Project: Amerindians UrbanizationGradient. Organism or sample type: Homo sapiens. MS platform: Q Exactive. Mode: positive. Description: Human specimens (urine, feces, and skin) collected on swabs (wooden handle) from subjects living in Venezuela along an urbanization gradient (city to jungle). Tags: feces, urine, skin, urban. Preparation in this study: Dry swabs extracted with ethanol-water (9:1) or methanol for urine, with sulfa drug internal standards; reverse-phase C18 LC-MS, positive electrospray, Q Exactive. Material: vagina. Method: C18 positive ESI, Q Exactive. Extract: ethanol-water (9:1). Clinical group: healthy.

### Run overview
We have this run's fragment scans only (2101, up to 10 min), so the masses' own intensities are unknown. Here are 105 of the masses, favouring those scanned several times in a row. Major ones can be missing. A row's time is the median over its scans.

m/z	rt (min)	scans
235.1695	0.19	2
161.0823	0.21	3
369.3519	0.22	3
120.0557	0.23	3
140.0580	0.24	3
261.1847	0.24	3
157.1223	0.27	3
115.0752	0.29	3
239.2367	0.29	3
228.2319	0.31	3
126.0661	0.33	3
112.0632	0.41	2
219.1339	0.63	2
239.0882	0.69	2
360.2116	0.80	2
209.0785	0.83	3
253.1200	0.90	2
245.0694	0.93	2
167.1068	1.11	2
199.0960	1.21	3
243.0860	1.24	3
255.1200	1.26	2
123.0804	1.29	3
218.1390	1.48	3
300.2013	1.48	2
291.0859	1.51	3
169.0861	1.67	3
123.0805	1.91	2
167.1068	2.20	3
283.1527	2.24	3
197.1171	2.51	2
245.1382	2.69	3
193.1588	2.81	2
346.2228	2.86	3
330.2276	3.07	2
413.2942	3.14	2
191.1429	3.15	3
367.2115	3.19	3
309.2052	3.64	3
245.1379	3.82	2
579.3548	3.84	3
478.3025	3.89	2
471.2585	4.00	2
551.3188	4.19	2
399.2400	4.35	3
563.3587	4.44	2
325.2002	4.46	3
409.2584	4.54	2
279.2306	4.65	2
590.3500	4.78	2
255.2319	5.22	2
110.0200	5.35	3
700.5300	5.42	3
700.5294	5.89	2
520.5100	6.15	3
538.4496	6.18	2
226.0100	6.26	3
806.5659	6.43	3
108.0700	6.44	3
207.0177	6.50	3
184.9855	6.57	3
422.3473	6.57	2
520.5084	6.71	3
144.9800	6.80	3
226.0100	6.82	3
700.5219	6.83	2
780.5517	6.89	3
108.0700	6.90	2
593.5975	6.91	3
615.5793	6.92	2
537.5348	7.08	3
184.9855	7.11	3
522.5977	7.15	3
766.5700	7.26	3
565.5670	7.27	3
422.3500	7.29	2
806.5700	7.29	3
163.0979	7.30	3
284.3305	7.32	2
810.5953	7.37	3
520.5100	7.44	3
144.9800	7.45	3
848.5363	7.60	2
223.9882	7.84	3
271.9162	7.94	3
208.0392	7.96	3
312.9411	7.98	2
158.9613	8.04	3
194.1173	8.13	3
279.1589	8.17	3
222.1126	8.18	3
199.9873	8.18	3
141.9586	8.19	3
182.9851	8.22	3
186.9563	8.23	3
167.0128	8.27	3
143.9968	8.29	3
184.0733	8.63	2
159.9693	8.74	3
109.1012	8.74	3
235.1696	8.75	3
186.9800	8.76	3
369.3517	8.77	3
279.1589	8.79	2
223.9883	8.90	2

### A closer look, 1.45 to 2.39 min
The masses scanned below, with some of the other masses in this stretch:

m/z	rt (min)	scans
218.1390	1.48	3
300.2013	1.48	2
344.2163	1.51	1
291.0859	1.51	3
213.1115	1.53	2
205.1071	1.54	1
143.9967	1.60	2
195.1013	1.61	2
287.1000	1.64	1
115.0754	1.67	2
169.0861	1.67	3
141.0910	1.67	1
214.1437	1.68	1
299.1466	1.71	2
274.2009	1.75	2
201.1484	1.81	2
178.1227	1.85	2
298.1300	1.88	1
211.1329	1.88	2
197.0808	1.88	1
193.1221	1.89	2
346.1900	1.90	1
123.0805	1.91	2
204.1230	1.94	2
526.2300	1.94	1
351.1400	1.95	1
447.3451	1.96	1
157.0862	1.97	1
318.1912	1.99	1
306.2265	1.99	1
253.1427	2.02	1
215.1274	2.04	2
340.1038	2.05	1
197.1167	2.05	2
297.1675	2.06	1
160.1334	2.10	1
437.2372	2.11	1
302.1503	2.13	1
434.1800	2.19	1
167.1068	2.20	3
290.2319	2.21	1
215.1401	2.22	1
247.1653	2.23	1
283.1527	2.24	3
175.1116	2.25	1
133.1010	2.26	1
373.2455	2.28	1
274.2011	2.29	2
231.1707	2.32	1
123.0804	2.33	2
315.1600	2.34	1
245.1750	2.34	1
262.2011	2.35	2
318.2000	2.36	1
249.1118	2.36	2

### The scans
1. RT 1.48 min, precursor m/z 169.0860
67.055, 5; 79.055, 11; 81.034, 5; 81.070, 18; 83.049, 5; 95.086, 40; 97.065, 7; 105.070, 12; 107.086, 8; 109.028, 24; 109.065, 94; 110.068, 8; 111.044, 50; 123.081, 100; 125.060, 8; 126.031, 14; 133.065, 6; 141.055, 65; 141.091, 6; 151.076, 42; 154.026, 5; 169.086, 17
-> Composition C9H13O3+; not identified further.
Peak assignments: 67.055 = C5H7+; 79.055 = C6H7+ loss of C3H6O3; 81.034 = C5H5O+ loss of C4H8O2; 81.070 = C6H9+ loss of C3H4O3; 83.049 = C5H7O+ loss of C4H6O2; 95.086 = C7H11+ loss of C2H2O3; 97.065 = C6H9O+ loss of C3H4O2; 105.070 = C8H9+ loss of CH2O2 + H2O; 107.086 = C8H11+ loss of CH2O3; 109.028 = C6H5O2+ loss of C3H8O; 109.065 = C7H9O+ loss of C2H4O2; 111.044 = C6H7O2+ loss of C3H6O; 125.060 = C7H9O2+ loss of C2H4O; 126.031 = C6H6O3+•; 133.065 = C9H9O+ loss of 2 H2O; 141.055 = C7H9O3+ loss of C2H4; 141.091 = C8H13O2+ loss of CO; 151.076 = C9H11O2+ loss of H2O; 169.086 = C9H13O3+ precursor

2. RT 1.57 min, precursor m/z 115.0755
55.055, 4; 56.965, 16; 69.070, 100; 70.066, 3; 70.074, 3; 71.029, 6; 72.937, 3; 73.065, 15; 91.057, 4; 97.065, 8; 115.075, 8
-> Likely formula C6H10O2 ([M+H]+, ion C6H11O2+). Likely class: Lactones.
Peak assignments: 69.070 = C5H9+ loss of CH2O2; 73.065 = C4H9O+ loss of C2H2O; 97.065 = C6H9O+ loss of H2O; 115.075 = C6H11O2+ precursor
Candidates for C6H10O2 [M+H]+, with the chance of each: Caprolactone, O=C1CCCCCO1 (0.26); 5-Hexanolide, CC1CCCC(=O)O1 (0.05); Gamma-Caprolactone, CCC1CCC(=O)O1 (0.04); other (0.65)

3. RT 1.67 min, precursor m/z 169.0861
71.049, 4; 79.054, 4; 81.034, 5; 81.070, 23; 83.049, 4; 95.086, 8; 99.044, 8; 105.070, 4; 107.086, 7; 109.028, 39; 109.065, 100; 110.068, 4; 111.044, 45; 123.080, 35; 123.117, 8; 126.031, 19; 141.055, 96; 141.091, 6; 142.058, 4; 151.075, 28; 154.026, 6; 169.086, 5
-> Composition C9H13O3+; not identified further.
Peak assignments: 79.054 = C6H7+ loss of C3H6O3; 81.034 = C5H5O+ loss of C4H8O2; 81.070 = C6H9+ loss of C3H4O3; 95.086 = C7H11+ loss of C2H2O3; 99.044 = C5H7O2+ loss of C4H6O; 107.086 = C8H11+ loss of CH2O3; 109.028 = C6H5O2+ loss of C3H8O; 109.065 = C7H9O+ loss of C2H4O2; 111.044 = C6H7O2+ loss of C3H6O; 126.031 = C6H6O3+•; 141.055 = C7H9O3+ loss of C2H4; 141.091 = C8H13O2+ loss of CO; 151.075 = C9H11O2+ loss of H2O; 169.086 = C9H13O3+ precursor

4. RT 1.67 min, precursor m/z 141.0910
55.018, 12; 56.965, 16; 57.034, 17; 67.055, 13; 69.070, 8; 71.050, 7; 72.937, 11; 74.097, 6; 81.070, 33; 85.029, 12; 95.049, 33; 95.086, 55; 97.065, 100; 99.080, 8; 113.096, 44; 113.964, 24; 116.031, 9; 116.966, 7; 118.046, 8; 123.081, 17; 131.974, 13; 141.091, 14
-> Composition C8H13O2+; not identified further.
Peak assignments: 55.018 = C3H3O+ loss of C5H10O; 57.034 = C3H5O+ loss of C5H8O; 67.055 = C5H7+ loss of C3H6O2; 69.070 = C5H9+ loss of C3H4O2; 71.050 = C4H7O+ loss of C4H6O; 81.070 = C6H9+ loss of C2H4O2; 85.029 = C4H5O2+ loss of C4H8; 95.049 = C6H7O+ loss of C2H6O; 95.086 = C7H11+ loss of CH2O2; 97.065 = C6H9O+ loss of C2H4O; 99.080 = C6H11O+ loss of C2H2O; 113.096 = C7H13O+ loss of CO; 141.091 = C8H13O2+ precursor

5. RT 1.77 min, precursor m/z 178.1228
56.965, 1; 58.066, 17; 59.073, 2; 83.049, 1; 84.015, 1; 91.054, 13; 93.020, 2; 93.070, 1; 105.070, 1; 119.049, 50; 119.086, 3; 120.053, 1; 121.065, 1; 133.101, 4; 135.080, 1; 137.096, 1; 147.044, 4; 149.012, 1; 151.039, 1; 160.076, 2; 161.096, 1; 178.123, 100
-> Composition C11H16NO+; not identified further.
Peak assignments: 58.066 = C3H8N+; 91.054 = C7H7+ loss of C4H9NO; 119.049 = C8H7O+ loss of C3H9N; 119.086 = C9H11+ loss of C2H5NO; 178.123 = C11H16NO+ precursor
Candidates for C11H16NO [M]+, with the chance of each: (2-formylphenyl)methyl-trimethylazanium, C[N+](C)(C)Cc1ccccc1C=O (0.16); trimethyl(phenacyl)azanium, C[N+](C)(C)CC(=O)c1ccccc1 (0.09); (3-formylphenyl)methyl-trimethylazanium, C[N+](C)(C)Cc1cccc(C=O)c1 (0.06); other (0.69)

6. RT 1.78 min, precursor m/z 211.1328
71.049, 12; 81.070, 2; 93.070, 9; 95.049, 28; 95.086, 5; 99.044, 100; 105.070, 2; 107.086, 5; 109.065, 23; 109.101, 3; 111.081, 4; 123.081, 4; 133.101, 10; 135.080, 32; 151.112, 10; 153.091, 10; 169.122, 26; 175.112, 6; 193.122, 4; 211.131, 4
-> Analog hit: 4-[(1S,2R,4S)-1,2,4-trihydroxy-2,6,6-trimethylcyclohexyl]but-3-en-2-one | CC(=O)C=CC1(O)C(C)(C)CC(O)CC1(C)O | [M+H-H2O]+ | delta -14.0157 | -CH2. (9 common, 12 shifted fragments) Ion formula C12H19O3+. The scaffold is a hypothesis.
Peak assignments: 71.049 = C4H7O+; 81.070 = C6H9+; 93.070 = C7H9+; 95.049 = C6H7O+; 95.086 = C7H11+; 99.044 = C5H7O2+; 105.070 = C8H9+; 107.086 = C8H11+; 109.065 = C7H9O+; 109.101 = C8H13+; 135.080 = C9H11O+ loss of C3H8O2; 151.112 = C10H15O+ loss of C2H4O2; 153.091 = C9H13O2+ loss of C3H6O; 169.122 = C10H17O2+ loss of C2H2O; 193.122 = C12H17O2+ loss of H2O; 211.131 = C12H19O3+ precursor

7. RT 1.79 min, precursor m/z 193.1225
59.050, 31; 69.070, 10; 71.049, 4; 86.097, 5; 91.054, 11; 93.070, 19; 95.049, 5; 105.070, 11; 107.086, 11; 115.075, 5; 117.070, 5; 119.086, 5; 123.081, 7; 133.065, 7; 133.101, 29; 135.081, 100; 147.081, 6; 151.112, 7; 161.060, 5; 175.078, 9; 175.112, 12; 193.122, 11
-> Composition C12H17O2+; not identified further.
Peak assignments: 59.050 = C3H7O+; 69.070 = C5H9+; 71.049 = C4H7O+; 91.054 = C7H7+; 93.070 = C7H9+; 95.049 = C6H7O+ loss of C6H10O; 105.070 = C8H9+ loss of C4H8O2; 107.086 = C8H11+ loss of C4H6O2; 115.075 = C6H11O2+ loss of C6H6; 117.070 = C9H9+ loss of C3H8O2; 119.086 = C9H11+ loss of C3H6O2; 133.065 = C9H9O+ loss of C3H8O; 135.081 = C9H11O+ loss of C3H6O; 147.081 = C10H11O+ loss of C2H6O; 151.112 = C10H15O+ loss of C2H2O; 175.112 = C12H15O+ loss of H2O; 193.122 = C12H17O2+ precursor

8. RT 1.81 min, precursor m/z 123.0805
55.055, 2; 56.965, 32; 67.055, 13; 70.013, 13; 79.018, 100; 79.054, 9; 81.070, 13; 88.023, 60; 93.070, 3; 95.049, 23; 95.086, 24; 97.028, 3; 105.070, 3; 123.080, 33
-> Likely formula C8H10O ([M+H]+, ion C8H11O+).
Peak assignments: 67.055 = C5H7+ loss of C3H4O; 79.018 = C5H3O+ loss of C3H8; 79.054 = C6H7+ loss of C2H4O; 81.070 = C6H9+ loss of C2H2O; 95.049 = C6H7O+ loss of C2H4; 95.086 = C7H11+ loss of CO

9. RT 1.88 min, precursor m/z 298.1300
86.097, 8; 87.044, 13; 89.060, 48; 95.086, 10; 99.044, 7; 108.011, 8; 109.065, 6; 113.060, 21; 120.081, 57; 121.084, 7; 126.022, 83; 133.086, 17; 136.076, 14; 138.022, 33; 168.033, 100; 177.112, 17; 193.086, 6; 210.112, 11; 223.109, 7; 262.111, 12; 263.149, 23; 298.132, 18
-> Likely formula C11H23NO6S ([M+H]+, ion C11H24NO6S+).
Peak assignments: 86.097 = C5H12N+; 87.044 = C4H7O2+; 89.060 = C4H9O2+; 95.086 = C7H11+; 99.044 = C5H7O2+; 108.011 = C2H6NO2S+; 109.065 = C7H9O+; 113.060 = C6H9O2+; 120.081 = C8H10N+; 126.022 = C2H8NO3S+; 136.076 = C8H10NO+; 138.022 = C3H8NO3S+; 168.033 = C4H10NO4S+; 177.112 = C8H17O4+; 193.086 = C11H13O3+; 210.112 = C11H16NO3+; 262.111 = C11H20NO4S+ loss of 2 H2O; 298.132 = C11H24NO6S+ precursor

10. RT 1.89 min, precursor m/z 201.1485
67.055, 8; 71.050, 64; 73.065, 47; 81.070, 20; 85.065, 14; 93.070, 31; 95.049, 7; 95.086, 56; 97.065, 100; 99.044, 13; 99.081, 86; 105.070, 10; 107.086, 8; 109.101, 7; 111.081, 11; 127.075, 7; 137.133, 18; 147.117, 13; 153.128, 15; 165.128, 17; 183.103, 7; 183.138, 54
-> Likely formula C11H20O3 ([M+H]+, ion C11H21O3+).
Peak assignments: 67.055 = C5H7+; 71.050 = C4H7O+; 73.065 = C4H9O+; 81.070 = C6H9+; 85.065 = C5H9O+; 93.070 = C7H9+; 95.049 = C6H7O+; 95.086 = C7H11+; 97.065 = C6H9O+; 99.044 = C5H7O2+; 99.081 = C6H11O+; 105.070 = C8H9+; 107.086 = C8H11+; 109.101 = C8H13+ loss of C3H8O3; 111.081 = C7H11O+ loss of C4H10O2; 127.075 = C7H11O2+ loss of C4H10O; 137.133 = C10H17+ loss of CH2O2 + H2O; 147.117 = C11H15+ loss of 3 H2O; 153.128 = C10H17O+ loss of CH4O2; 165.128 = C11H17O+ loss of 2 H2O; 183.138 = C11H19O2+ loss of H2O

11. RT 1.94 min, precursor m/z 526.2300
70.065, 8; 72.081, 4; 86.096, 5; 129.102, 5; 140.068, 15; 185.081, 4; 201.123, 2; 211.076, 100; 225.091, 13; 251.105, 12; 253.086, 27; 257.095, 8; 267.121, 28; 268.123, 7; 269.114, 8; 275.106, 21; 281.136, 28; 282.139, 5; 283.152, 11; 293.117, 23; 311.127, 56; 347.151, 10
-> Likely formula C25H32O11 ([M+NH4]+, ion C25H36NO11+).

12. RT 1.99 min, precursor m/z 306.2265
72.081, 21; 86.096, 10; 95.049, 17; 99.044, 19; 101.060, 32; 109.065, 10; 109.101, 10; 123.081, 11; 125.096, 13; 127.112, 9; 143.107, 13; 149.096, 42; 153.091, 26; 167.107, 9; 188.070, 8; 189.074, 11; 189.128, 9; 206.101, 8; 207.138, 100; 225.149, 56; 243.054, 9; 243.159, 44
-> Composition C15H32NO5+; not identified further.
Peak assignments: 95.049 = C6H7O+; 99.044 = C5H7O2+; 101.060 = C5H9O2+; 109.065 = C7H9O+; 109.101 = C8H13+; 127.112 = C8H15O+; 143.107 = C8H15O2+; 149.096 = C10H13O+; 153.091 = C9H13O2+; 167.107 = C10H15O2+; 189.128 = C13H17O+; 207.138 = C13H19O2+; 225.149 = C13H21O3+; 243.159 = C13H23O4+

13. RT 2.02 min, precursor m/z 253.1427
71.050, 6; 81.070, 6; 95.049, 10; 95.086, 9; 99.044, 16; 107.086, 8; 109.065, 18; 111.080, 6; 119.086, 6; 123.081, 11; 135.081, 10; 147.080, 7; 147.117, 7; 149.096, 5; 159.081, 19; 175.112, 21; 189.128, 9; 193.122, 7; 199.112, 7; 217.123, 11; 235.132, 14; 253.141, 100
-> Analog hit: artemisinin | CC1CCC2C(C)C(=O)OC3OC4(C)CCC1C32OO4 | [M+H-H2O]+ | delta -12.0000 | -C. 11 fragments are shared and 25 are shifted. That gives C14H21O4+. The formula is firmer than the structure.
Peak assignments: 71.050 = C4H7O+; 81.070 = C6H9+; 95.049 = C6H7O+; 95.086 = C7H11+; 99.044 = C5H7O2+; 107.086 = C8H11+; 109.065 = C7H9O+; 111.080 = C7H11O+; 119.086 = C9H11+; 135.081 = C9H11O+; 147.080 = C10H11O+; 147.117 = C11H15+; 149.096 = C10H13O+; 159.081 = C11H11O+; 175.112 = C12H15O+ loss of C2H6O3; 189.128 = C13H17O+ loss of CH2O2 + H2O; 193.122 = C12H17O2+ loss of C2H4O2; 199.112 = C14H15O+ loss of 3 H2O; 217.123 = C14H17O2+ loss of 2 H2O; 235.132 = C14H19O3+ loss of H2O; 253.141 = C14H21O4+ precursor

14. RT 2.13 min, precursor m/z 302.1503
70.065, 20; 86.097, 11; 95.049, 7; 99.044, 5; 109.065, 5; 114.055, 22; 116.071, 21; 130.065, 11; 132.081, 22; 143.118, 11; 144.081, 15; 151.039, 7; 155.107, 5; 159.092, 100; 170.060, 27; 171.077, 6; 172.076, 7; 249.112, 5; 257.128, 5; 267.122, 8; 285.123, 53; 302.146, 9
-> C16H19N3O3, [M+H]+: trp-pro or an isomer (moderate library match). NC(Cc1c[nH]c2ccccc12)C(=O)N1CCCC1C(=O)O.
Peak assignments: 132.081 = C9H10N+; 144.081 = C10H10N+; 159.092 = C10H11N2+; 170.060 = C11H8NO+; 257.128 = C15H17N2O2+ loss of CH3NO; 285.123 = C16H17N2O3+ loss of NH3

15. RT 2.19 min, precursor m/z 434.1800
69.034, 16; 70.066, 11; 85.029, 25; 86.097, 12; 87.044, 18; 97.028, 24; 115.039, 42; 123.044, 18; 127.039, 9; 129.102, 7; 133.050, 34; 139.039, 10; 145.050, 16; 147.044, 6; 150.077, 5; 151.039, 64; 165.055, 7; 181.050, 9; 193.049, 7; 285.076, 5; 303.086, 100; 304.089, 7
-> Candidate ion formulas, none certain: C22H28NO8+ 0.65. Assuming C22H28NO8+: assigned product ions: 303.086 C16H15O6+, 285.076 C16H13O5+, 193.049 C10H9O4+, 181.050 C9H9O4+, 165.055 C9H9O3+, 151.039 C8H7O3+, 150.077 C5H12NO4+, 147.044 C9H7O2+, 145.050 C6H9O4+, 139.039 C7H7O3+, 133.050 C5H9O4+, 127.039 C6H7O3+, 123.044 C7H7O2+, 115.039 C5H7O3+, 97.028 C5H5O2+, 87.044 C4H7O2+, 85.029 C4H5O2+, 69.034 C4H5O+.

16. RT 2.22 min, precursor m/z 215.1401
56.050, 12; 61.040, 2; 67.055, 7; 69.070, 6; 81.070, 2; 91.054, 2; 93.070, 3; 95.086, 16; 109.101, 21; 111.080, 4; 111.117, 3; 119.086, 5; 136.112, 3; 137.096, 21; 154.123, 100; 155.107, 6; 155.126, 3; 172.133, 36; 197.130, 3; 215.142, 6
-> Likely formula C10H18N2O3 ([M+H]+, ion C10H19N2O3+).
Peak assignments: 56.050 = C3H6N+; 67.055 = C5H7+; 69.070 = C5H9+; 95.086 = C7H11+; 109.101 = C8H13+; 119.086 = C9H11+; 137.096 = C9H13O+ loss of CH6N2O2; 154.123 = C9H16NO+ loss of CH3NO2; 155.107 = C9H15O2+ loss of CH4N2O; 172.133 = C9H18NO2+ loss of HNCO; 215.142 = C10H19N2O3+ precursor
Candidates for C10H18N2O3 [M+H]+, with the chance of each: Dethiobiotin, CC1NC(=O)NC1CCCCCC(=O)O (0.38); 2-[1-[(carbamoylamino)methyl]cyclohexyl]acetic acid, NC(=O)NCC1(CC(=O)O)CCCCC1 (0.04); other (0.58)

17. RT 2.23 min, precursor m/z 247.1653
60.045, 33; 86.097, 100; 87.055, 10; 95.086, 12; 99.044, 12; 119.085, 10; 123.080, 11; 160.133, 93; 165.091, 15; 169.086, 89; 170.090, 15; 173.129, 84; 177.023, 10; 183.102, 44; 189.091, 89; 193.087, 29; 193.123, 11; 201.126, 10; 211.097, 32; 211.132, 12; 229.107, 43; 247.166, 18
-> Likely formula C11H22N2O4 ([M+H]+, ion C11H23N2O4+). Likely class: Carboxylic acids and derivatives.
Peak assignments: 60.045 = C2H6NO+; 86.097 = C5H12N+; 87.055 = C3H7N2O+; 95.086 = C7H11+; 99.044 = C5H7O2+; 119.085 = C9H11+; 160.133 = C8H18NO2+ loss of C3H5NO2; 165.091 = C10H13O2+; 169.086 = C9H13O3+; 173.129 = C8H17N2O2+ loss of C3H6O2; 183.102 = C10H15O3+; 247.166 = C11H23N2O4+ precursor

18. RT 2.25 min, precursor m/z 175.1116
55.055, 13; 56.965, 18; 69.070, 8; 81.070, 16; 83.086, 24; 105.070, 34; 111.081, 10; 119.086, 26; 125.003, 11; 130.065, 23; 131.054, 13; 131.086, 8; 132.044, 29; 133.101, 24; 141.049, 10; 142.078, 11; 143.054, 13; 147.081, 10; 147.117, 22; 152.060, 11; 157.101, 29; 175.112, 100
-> Composition C12H15O+; not identified further.
Peak assignments: 55.055 = C4H7+; 69.070 = C5H9+; 81.070 = C6H9+ loss of C6H6O; 83.086 = C6H11+ loss of C6H4O; 105.070 = C8H9+ loss of C4H6O; 111.081 = C7H11O+ loss of C5H4; 119.086 = C9H11+ loss of C3H4O; 131.086 = C10H11+ loss of C2H4O; 142.078 = C11H10+•; 147.081 = C10H11O+ loss of C2H4; 147.117 = C11H15+ loss of CO; 157.101 = C12H13+ loss of H2O; 175.112 = C12H15O+ precursor

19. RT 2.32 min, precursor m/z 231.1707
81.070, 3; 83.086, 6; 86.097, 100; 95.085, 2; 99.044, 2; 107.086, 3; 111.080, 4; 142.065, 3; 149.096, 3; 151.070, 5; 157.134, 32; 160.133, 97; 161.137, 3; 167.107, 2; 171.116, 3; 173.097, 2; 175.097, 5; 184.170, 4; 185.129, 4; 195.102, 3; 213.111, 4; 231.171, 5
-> Likely formula C11H22N2O3 ([M+H]+, ion C11H23N2O3+).
Peak assignments: 83.086 = C6H11+; 86.097 = C5H12N+; 111.080 = C7H11O+; 157.134 = C8H17N2O+ loss of C3H6O2; 160.133 = C8H18NO2+ loss of C3H5NO; 185.129 = C9H17N2O2+ loss of C2H6O; 231.171 = C11H23N2O3+ precursor

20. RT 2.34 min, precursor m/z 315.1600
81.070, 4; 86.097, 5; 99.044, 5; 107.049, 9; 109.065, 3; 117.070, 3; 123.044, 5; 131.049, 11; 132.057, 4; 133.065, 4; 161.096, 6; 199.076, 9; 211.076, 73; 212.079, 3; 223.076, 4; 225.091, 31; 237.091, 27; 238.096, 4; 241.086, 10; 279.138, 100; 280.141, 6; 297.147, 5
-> Composition C19H23O4+; not identified further.
Peak assignments: 81.070 = C6H9+; 99.044 = C5H7O2+; 107.049 = C7H7O+; 123.044 = C7H7O2+; 131.049 = C9H7O+; 133.065 = C9H9O+; 161.096 = C11H13O+; 199.076 = C13H11O2+; 211.076 = C14H11O2+; 225.091 = C15H13O2+ loss of C4H10O2; 237.091 = C16H13O2+; 241.086 = C15H13O3+ loss of C4H10O; 279.138 = C19H19O2+ loss of 2 H2O; 297.147 = C19H21O3+ loss of H2O

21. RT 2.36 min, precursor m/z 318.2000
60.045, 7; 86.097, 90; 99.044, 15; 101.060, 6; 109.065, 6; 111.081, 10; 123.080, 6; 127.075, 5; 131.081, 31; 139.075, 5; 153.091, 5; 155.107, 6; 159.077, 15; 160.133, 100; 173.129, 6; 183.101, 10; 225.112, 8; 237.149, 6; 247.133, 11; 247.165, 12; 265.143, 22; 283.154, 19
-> Low-mass fragments fit 86.097 C5H12N+, 60.045 C2H6NO+. Commonly read as 86.097 (leucine or isoleucine immonium), though other structures fit.

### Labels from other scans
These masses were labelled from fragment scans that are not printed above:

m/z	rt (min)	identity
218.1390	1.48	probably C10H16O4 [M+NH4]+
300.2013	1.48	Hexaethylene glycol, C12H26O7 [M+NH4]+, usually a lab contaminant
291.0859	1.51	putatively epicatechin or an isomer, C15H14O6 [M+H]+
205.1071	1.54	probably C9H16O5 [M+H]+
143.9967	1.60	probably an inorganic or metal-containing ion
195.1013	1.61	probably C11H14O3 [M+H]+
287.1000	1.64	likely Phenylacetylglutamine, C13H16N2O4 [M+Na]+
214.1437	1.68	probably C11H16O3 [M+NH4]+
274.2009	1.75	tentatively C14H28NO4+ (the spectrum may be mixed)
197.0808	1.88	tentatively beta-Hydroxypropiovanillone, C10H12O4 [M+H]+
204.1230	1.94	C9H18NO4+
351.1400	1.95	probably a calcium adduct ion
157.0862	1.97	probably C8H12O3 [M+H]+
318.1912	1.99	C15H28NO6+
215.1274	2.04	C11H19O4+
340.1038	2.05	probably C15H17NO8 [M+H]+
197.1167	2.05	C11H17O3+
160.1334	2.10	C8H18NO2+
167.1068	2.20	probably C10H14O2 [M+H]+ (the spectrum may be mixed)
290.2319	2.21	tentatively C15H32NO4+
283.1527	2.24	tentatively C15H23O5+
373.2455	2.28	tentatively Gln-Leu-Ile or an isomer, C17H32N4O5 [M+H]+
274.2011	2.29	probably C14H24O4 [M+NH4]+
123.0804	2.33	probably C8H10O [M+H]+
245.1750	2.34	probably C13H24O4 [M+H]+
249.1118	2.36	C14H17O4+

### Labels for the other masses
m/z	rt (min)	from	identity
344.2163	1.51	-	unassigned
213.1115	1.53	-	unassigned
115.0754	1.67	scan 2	probably C6H10O2 [M+H]+
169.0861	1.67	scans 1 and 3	C9H13O3+
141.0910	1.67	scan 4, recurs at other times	C8H13O2+ (perhaps background, or a peak's tail)
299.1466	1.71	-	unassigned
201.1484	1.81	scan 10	probably C11H20O3 [M+H]+
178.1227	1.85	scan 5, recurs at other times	C11H16NO+ (perhaps background, or a peak's tail)
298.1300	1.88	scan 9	probably C11H23NO6S [M+H]+
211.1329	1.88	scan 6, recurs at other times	C12H19O3+ (perhaps background, or a peak's tail)
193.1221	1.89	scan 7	C12H17O2+
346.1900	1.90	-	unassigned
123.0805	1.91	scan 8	probably C8H10O [M+H]+
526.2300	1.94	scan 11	probably C25H32O11 [M+NH4]+
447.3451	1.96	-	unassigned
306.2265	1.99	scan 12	C15H32NO5+
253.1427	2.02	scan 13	C14H21O4+
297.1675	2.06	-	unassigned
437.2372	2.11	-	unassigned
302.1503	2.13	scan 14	tentatively trp-pro or an isomer, C16H19N3O3 [M+H]+
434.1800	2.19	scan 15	unassigned
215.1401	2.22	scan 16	probably C10H18N2O3 [M+H]+
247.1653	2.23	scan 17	probably C11H22N2O4 [M+H]+
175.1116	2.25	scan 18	C12H15O+
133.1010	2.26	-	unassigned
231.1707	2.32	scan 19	probably C11H22N2O3 [M+H]+
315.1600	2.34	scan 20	C19H23O4+
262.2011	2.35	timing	probably [M+NH4]+ of the molecule that gives 245.1750 (C13H24O4)
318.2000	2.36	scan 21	unassigned

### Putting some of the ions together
- At 2.34 min, 2 masses probably come from one molecule, C13H24O4: 245.1750 [M+H]+ and 262.2011 [M+NH4]+.